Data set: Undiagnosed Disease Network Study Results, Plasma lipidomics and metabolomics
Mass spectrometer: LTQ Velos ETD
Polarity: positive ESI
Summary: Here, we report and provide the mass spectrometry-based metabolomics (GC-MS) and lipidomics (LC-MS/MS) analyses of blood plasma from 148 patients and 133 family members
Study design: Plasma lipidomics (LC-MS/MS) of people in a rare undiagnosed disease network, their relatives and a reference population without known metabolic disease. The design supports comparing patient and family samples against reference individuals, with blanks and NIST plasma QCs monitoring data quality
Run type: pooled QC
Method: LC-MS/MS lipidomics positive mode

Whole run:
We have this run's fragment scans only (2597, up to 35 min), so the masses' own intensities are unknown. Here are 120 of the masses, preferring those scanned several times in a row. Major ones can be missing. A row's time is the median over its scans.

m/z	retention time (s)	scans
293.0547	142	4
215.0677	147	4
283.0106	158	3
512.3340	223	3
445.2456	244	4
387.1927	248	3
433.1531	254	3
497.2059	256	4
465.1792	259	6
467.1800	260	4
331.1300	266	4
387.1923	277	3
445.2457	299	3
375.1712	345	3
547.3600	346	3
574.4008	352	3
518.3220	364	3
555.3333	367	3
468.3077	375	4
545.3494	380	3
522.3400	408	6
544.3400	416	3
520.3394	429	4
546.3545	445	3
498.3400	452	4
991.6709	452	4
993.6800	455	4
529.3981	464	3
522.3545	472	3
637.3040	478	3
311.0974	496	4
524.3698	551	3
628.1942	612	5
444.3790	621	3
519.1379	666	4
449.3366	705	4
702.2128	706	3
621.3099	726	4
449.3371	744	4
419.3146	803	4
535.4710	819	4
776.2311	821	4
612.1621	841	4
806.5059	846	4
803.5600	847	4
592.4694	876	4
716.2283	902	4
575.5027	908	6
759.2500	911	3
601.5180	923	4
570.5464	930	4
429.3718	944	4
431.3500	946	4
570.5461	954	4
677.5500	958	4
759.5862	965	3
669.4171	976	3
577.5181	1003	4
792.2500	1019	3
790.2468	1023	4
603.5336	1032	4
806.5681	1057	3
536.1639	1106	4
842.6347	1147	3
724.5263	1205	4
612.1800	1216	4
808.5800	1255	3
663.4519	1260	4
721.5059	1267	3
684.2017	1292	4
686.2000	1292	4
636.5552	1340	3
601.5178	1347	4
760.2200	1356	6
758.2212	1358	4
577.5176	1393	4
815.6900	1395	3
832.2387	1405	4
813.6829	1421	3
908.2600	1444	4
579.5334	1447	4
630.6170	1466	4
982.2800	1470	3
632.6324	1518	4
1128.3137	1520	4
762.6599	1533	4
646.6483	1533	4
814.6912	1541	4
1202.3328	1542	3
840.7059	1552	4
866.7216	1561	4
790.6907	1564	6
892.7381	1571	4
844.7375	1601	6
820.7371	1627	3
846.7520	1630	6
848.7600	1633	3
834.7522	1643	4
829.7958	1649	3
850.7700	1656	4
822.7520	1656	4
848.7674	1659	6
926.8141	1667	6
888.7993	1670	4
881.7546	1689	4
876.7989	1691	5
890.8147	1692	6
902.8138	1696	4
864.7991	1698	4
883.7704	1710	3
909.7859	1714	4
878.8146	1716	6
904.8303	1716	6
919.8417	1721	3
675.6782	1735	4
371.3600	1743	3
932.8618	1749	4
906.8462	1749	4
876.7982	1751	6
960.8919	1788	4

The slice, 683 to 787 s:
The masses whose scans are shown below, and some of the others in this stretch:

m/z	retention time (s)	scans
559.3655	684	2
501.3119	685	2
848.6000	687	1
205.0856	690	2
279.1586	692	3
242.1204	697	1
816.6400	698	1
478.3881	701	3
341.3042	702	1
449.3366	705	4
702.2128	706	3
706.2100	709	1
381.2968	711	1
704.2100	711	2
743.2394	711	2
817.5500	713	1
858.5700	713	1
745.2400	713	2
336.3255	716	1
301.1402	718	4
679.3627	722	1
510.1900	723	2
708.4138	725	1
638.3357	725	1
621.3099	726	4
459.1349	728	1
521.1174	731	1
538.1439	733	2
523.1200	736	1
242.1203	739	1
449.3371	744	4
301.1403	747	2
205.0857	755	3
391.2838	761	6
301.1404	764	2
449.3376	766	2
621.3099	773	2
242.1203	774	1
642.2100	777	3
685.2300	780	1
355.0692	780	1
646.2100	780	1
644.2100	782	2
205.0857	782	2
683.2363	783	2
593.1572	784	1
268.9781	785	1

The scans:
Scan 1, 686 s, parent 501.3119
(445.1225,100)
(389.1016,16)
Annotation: Best ion formula, uncertain: C30H46O4P+. This scan alone may not settle the call. Much of the strong signal is not assigned to this ion.

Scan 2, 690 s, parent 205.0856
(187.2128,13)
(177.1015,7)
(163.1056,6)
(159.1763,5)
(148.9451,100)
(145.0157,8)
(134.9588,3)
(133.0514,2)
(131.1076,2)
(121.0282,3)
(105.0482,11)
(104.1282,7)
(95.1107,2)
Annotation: Best ion formula, uncertain: C12H13O3+. This scan alone may not settle the call. Much of the strong signal is not assigned to this ion.

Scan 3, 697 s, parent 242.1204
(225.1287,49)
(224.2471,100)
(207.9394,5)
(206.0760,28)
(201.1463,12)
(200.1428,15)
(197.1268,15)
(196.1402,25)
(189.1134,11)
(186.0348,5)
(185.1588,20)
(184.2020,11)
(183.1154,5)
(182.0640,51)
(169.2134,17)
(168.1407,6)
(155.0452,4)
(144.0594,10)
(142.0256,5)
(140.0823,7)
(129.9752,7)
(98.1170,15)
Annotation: Best ion formula, uncertain: C12H20NO2S+. This scan alone may not settle the call. Much of the strong signal is not assigned to this ion.

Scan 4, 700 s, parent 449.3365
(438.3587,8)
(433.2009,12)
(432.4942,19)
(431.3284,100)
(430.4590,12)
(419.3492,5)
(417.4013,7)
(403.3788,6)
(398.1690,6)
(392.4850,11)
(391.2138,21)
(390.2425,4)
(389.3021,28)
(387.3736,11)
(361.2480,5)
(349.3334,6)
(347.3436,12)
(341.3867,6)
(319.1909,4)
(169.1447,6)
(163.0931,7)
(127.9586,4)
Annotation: C26H45N2O4+; most likely C26H44N2O4 as [M+H]+. No structure assigned.

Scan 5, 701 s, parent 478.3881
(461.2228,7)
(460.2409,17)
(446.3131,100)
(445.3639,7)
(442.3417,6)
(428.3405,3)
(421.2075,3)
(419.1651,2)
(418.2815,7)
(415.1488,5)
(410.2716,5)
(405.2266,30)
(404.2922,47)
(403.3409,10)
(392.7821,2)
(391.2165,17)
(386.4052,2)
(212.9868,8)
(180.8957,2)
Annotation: Best ion formula, uncertain: C29H52NO4+. Much of the strong signal is not assigned to this ion.

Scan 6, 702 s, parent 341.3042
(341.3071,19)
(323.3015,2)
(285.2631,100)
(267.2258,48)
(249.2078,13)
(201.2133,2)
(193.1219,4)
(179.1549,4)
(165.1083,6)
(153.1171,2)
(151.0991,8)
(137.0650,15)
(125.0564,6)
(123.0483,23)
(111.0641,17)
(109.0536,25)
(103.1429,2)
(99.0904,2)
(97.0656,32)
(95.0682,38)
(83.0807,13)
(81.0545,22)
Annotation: Composition C21H41O3+; not identified further. This scan alone may not settle the call. Much of the strong signal is not assigned to this ion.

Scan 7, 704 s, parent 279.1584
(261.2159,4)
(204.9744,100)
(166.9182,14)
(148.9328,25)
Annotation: Best ion formula, uncertain: C16H23O4+. Much of the strong signal is not assigned to this ion.

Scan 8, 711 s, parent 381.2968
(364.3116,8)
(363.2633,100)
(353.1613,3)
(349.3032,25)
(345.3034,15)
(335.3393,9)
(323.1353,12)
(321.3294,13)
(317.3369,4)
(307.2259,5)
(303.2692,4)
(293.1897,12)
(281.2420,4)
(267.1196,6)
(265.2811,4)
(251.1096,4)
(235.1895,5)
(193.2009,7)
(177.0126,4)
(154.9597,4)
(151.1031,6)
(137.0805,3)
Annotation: Best ion formula, uncertain: C21H42NaO4+. This scan alone may not settle the call. Much of the strong signal is not assigned to this ion.

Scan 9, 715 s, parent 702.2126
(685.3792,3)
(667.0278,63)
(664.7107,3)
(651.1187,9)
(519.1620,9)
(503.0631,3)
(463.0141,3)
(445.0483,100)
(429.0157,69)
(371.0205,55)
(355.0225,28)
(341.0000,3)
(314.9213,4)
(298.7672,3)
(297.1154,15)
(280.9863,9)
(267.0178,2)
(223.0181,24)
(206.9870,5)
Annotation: Likely siloxane background ion. This scan alone may not settle the call.

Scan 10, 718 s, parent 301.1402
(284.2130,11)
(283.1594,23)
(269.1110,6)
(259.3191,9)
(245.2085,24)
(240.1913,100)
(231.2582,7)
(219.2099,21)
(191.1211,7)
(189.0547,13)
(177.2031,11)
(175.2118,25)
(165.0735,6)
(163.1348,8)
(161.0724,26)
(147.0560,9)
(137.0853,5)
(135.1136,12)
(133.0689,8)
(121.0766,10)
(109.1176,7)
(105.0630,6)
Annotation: Composition C16H22NaO4+; not identified further. This scan alone may not settle the call. Much of the strong signal is not assigned to this ion.

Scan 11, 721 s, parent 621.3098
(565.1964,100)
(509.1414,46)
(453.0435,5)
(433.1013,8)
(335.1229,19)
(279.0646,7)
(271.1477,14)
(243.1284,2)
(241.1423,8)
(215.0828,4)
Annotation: Composition C33H51O7P2+; not identified further. This scan alone may not settle the call. Much of the strong signal is not assigned to this ion.

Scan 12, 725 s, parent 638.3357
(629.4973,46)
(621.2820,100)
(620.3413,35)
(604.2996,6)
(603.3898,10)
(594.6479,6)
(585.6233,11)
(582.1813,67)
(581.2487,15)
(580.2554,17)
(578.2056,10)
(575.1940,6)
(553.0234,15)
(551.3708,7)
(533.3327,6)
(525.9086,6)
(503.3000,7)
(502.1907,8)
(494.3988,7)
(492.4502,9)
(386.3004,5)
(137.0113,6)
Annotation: Best ion formula, uncertain: C33H54NO7P2+. This ion alone may not settle the call. Much of the strong signal is not assigned to this ion.

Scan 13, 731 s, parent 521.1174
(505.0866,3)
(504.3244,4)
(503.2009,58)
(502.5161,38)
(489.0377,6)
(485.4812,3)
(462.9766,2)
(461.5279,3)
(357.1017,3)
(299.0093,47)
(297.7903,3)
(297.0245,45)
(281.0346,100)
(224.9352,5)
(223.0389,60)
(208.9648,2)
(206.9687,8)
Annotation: Best ion formula, uncertain: C26H26BrN4O3+.

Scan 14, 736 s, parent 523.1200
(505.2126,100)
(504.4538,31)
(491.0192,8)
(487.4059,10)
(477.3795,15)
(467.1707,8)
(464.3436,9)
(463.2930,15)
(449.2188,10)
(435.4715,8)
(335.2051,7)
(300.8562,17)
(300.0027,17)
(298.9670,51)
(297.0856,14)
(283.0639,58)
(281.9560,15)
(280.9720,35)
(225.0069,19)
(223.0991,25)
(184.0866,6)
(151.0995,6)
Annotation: Best ion formula, uncertain: C25H24NaO11+. Much of the strong signal is not assigned to this ion.

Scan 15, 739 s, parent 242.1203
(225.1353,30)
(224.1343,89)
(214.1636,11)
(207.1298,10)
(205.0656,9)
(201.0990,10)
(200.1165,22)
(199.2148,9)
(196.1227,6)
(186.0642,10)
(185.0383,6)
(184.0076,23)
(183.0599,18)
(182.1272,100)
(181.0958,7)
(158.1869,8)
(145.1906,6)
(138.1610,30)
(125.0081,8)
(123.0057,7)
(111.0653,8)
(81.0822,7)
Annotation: Best ion formula, uncertain: C12H20NO2S+. This scan alone may not settle the call. Much of the strong signal is not assigned to this ion.

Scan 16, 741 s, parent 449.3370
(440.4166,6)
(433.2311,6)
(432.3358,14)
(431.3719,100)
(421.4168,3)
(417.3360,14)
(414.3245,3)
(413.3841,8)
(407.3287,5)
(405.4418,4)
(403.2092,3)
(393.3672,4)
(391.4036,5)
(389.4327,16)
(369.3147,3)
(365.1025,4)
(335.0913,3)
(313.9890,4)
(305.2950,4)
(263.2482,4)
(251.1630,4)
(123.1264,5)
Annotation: Best ion formula, uncertain: C26H45N2O4+. This scan alone may not settle the call. Much of the strong signal is not assigned to this ion.

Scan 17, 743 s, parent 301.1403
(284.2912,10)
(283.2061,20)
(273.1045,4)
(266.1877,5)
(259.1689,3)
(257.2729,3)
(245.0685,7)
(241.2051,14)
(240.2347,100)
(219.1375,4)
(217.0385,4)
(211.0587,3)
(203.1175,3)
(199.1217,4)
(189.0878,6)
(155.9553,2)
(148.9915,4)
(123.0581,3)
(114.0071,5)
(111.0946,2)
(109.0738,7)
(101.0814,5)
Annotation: Best ion formula, uncertain: C16H22NaO4+. This scan alone may not settle the call.

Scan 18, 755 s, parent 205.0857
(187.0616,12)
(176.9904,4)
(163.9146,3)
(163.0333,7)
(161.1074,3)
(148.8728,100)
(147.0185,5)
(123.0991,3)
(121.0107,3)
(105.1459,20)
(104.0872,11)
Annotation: Best ion formula, uncertain: C12H13O3+. This scan alone may not settle the call. Much of the strong signal is not assigned to this ion.

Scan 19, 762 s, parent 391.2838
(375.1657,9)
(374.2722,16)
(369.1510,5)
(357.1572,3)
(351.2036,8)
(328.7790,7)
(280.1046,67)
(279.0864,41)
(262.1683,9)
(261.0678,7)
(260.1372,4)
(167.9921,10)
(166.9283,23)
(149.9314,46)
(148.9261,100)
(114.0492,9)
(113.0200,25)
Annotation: Best ion formula, uncertain: C24H39O4+. This scan alone may not settle the call. Much of the strong signal is not assigned to this ion.

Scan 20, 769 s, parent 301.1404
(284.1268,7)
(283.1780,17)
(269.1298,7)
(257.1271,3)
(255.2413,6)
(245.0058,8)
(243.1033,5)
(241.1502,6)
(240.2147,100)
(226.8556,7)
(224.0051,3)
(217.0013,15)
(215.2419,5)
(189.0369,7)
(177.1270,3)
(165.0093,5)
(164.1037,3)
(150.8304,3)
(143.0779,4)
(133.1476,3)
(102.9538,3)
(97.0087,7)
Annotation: Composition C16H22NaO4+; not identified further. This ion alone may not settle the call.

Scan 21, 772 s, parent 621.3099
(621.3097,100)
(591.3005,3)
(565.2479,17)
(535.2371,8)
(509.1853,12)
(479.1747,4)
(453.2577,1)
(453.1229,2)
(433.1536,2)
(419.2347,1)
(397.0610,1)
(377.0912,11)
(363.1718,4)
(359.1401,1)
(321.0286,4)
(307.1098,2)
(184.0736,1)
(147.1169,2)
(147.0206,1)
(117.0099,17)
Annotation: C33H51O7P2+; most likely C33H50O7P2 as [M+H]+. No structure assigned. Class: Benzene and substituted derivatives. This scan alone may not settle the call.
Ranked candidates for C33H50O7P2 [M+H]+:
- CC(C)(C)c1ccc(OP2OCC3(CO2)COP(=O)(Oc2ccc(C(C)(C)C)cc2C(C)(C)C)OC3)c(C(C)(C)C)c1: 29%
- CC(C)(C)c1ccc(OP2(=O)OCC3(CO2)COP(=O)(c2ccc(C(C)(C)C)cc2C(C)(C)C)OC3)c(C(C)(C)C)c1 (in silico): 3%
- none of these: 68%
Assigned peaks:
- 621.3097 = C33H51O7P2+ precursor
- 591.3005 = C32H49O6P2+
- 565.2479 = C29H43O7P2+
- 535.2371 = C28H41O6P2+
- 509.1853 = C25H35O7P2+
- 479.1747 = C24H33O6P2+
- 453.1229 = C21H27O7P2+
- 433.1536 = C19H31O7P2+
- 397.0610 = C17H19O7P2+
- 377.0912 = C15H23O7P2+
- 363.1718 = C20H28O4P+
- 359.1401 = C20H24O4P+
- 321.0286 = C11H15O7P2+
- 307.1098 = C16H20O4P+
- 147.1169 = C11H15+
- 147.0206 = C5H8O3P+

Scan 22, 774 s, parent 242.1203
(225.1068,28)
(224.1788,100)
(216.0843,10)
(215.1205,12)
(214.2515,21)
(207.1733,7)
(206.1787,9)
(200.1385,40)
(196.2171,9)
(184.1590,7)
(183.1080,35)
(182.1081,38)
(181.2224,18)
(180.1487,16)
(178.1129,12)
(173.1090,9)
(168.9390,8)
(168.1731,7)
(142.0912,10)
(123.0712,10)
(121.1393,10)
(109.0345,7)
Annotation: Best ion formula, uncertain: C12H20NO2S+. This scan alone may not settle the call. Much of the strong signal is not assigned to this ion.

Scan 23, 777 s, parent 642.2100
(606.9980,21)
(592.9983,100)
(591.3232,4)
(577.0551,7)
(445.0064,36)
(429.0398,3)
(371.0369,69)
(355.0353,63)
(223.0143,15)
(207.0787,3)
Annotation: Likely siloxane background ion. This scan alone may not settle the call.

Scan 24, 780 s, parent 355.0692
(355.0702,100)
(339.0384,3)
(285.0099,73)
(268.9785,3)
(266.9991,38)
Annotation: Likely siloxane background ion.

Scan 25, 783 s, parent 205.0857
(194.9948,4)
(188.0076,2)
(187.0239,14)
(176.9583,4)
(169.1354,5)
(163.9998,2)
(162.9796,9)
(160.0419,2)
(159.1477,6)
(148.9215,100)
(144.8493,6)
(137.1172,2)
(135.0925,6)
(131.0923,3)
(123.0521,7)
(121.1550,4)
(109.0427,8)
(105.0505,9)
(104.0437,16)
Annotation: Best ion formula, uncertain: C12H13O3+. This scan alone may not settle the call. Much of the strong signal is not assigned to this ion.

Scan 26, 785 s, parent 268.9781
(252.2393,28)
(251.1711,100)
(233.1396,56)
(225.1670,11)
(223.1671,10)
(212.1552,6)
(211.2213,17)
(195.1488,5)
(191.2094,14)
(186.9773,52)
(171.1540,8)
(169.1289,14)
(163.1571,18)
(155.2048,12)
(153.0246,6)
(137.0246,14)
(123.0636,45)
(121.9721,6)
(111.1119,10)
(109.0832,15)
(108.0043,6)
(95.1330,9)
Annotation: Likely inorganic or metal-containing ion. This scan alone may not settle the call.

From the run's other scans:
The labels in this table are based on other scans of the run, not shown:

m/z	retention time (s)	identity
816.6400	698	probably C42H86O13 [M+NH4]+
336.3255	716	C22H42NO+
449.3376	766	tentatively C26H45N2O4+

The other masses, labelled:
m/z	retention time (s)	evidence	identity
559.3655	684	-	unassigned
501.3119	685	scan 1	tentatively C30H46O4P+ (the spectrum may be mixed)
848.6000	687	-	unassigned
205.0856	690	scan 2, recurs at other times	tentatively C12H13O3+ (the spectrum may be mixed) (perhaps background, or a peak's tail)
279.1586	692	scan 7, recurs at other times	tentatively C16H23O4+ (the spectrum may be mixed) (perhaps background, or a peak's tail)
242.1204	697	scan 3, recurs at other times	tentatively C12H20NO2S+ (the spectrum may be mixed) (perhaps background, or a peak's tail)
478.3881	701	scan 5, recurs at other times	tentatively C29H52NO4+ (the spectrum may be mixed) (perhaps background, or a peak's tail)
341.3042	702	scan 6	probably C21H41O3+ (the spectrum may be mixed)
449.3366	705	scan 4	probably C26H44N2O4 [M+H]+
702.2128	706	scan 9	probably a siloxane background ion
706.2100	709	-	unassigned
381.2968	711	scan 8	tentatively C21H42NaO4+ (the spectrum may be mixed)
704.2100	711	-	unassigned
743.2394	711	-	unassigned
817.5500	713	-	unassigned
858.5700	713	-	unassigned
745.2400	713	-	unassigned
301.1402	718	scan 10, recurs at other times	probably C16H22NaO4+ (the spectrum may be mixed) (perhaps background, or a peak's tail)
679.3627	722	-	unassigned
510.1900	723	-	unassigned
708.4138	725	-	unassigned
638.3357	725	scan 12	tentatively C33H54NO7P2+ (the spectrum may be mixed)
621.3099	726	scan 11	probably C33H51O7P2+ (the spectrum may be mixed)
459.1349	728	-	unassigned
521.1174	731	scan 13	tentatively C26H26BrN4O3+
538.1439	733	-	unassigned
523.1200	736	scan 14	tentatively C25H24NaO11+ (the spectrum may be mixed)
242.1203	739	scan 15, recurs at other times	tentatively C12H20NO2S+ (the spectrum may be mixed) (perhaps background, or a peak's tail)
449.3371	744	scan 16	tentatively C26H45N2O4+ (the spectrum may be mixed)
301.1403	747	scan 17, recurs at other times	tentatively C16H22NaO4+ (perhaps background, or a peak's tail)
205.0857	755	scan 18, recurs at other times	tentatively C12H13O3+ (the spectrum may be mixed) (perhaps background, or a peak's tail)
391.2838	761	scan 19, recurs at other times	tentatively C24H39O4+ (the spectrum may be mixed) (perhaps background, or a peak's tail)
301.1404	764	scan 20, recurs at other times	probably C16H22NaO4+ (perhaps background, or a peak's tail)
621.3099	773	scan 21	probably C33H50O7P2 [M+H]+
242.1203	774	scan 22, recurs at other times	tentatively C12H20NO2S+ (the spectrum may be mixed) (perhaps background, or a peak's tail)
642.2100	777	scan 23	probably a siloxane background ion
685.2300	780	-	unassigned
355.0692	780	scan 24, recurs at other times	probably a siloxane background ion (perhaps background, or a peak's tail)
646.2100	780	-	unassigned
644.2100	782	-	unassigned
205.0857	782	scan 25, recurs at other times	tentatively C12H13O3+ (the spectrum may be mixed) (perhaps background, or a peak's tail)
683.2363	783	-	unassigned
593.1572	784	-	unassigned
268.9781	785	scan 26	probably an inorganic or metal-containing ion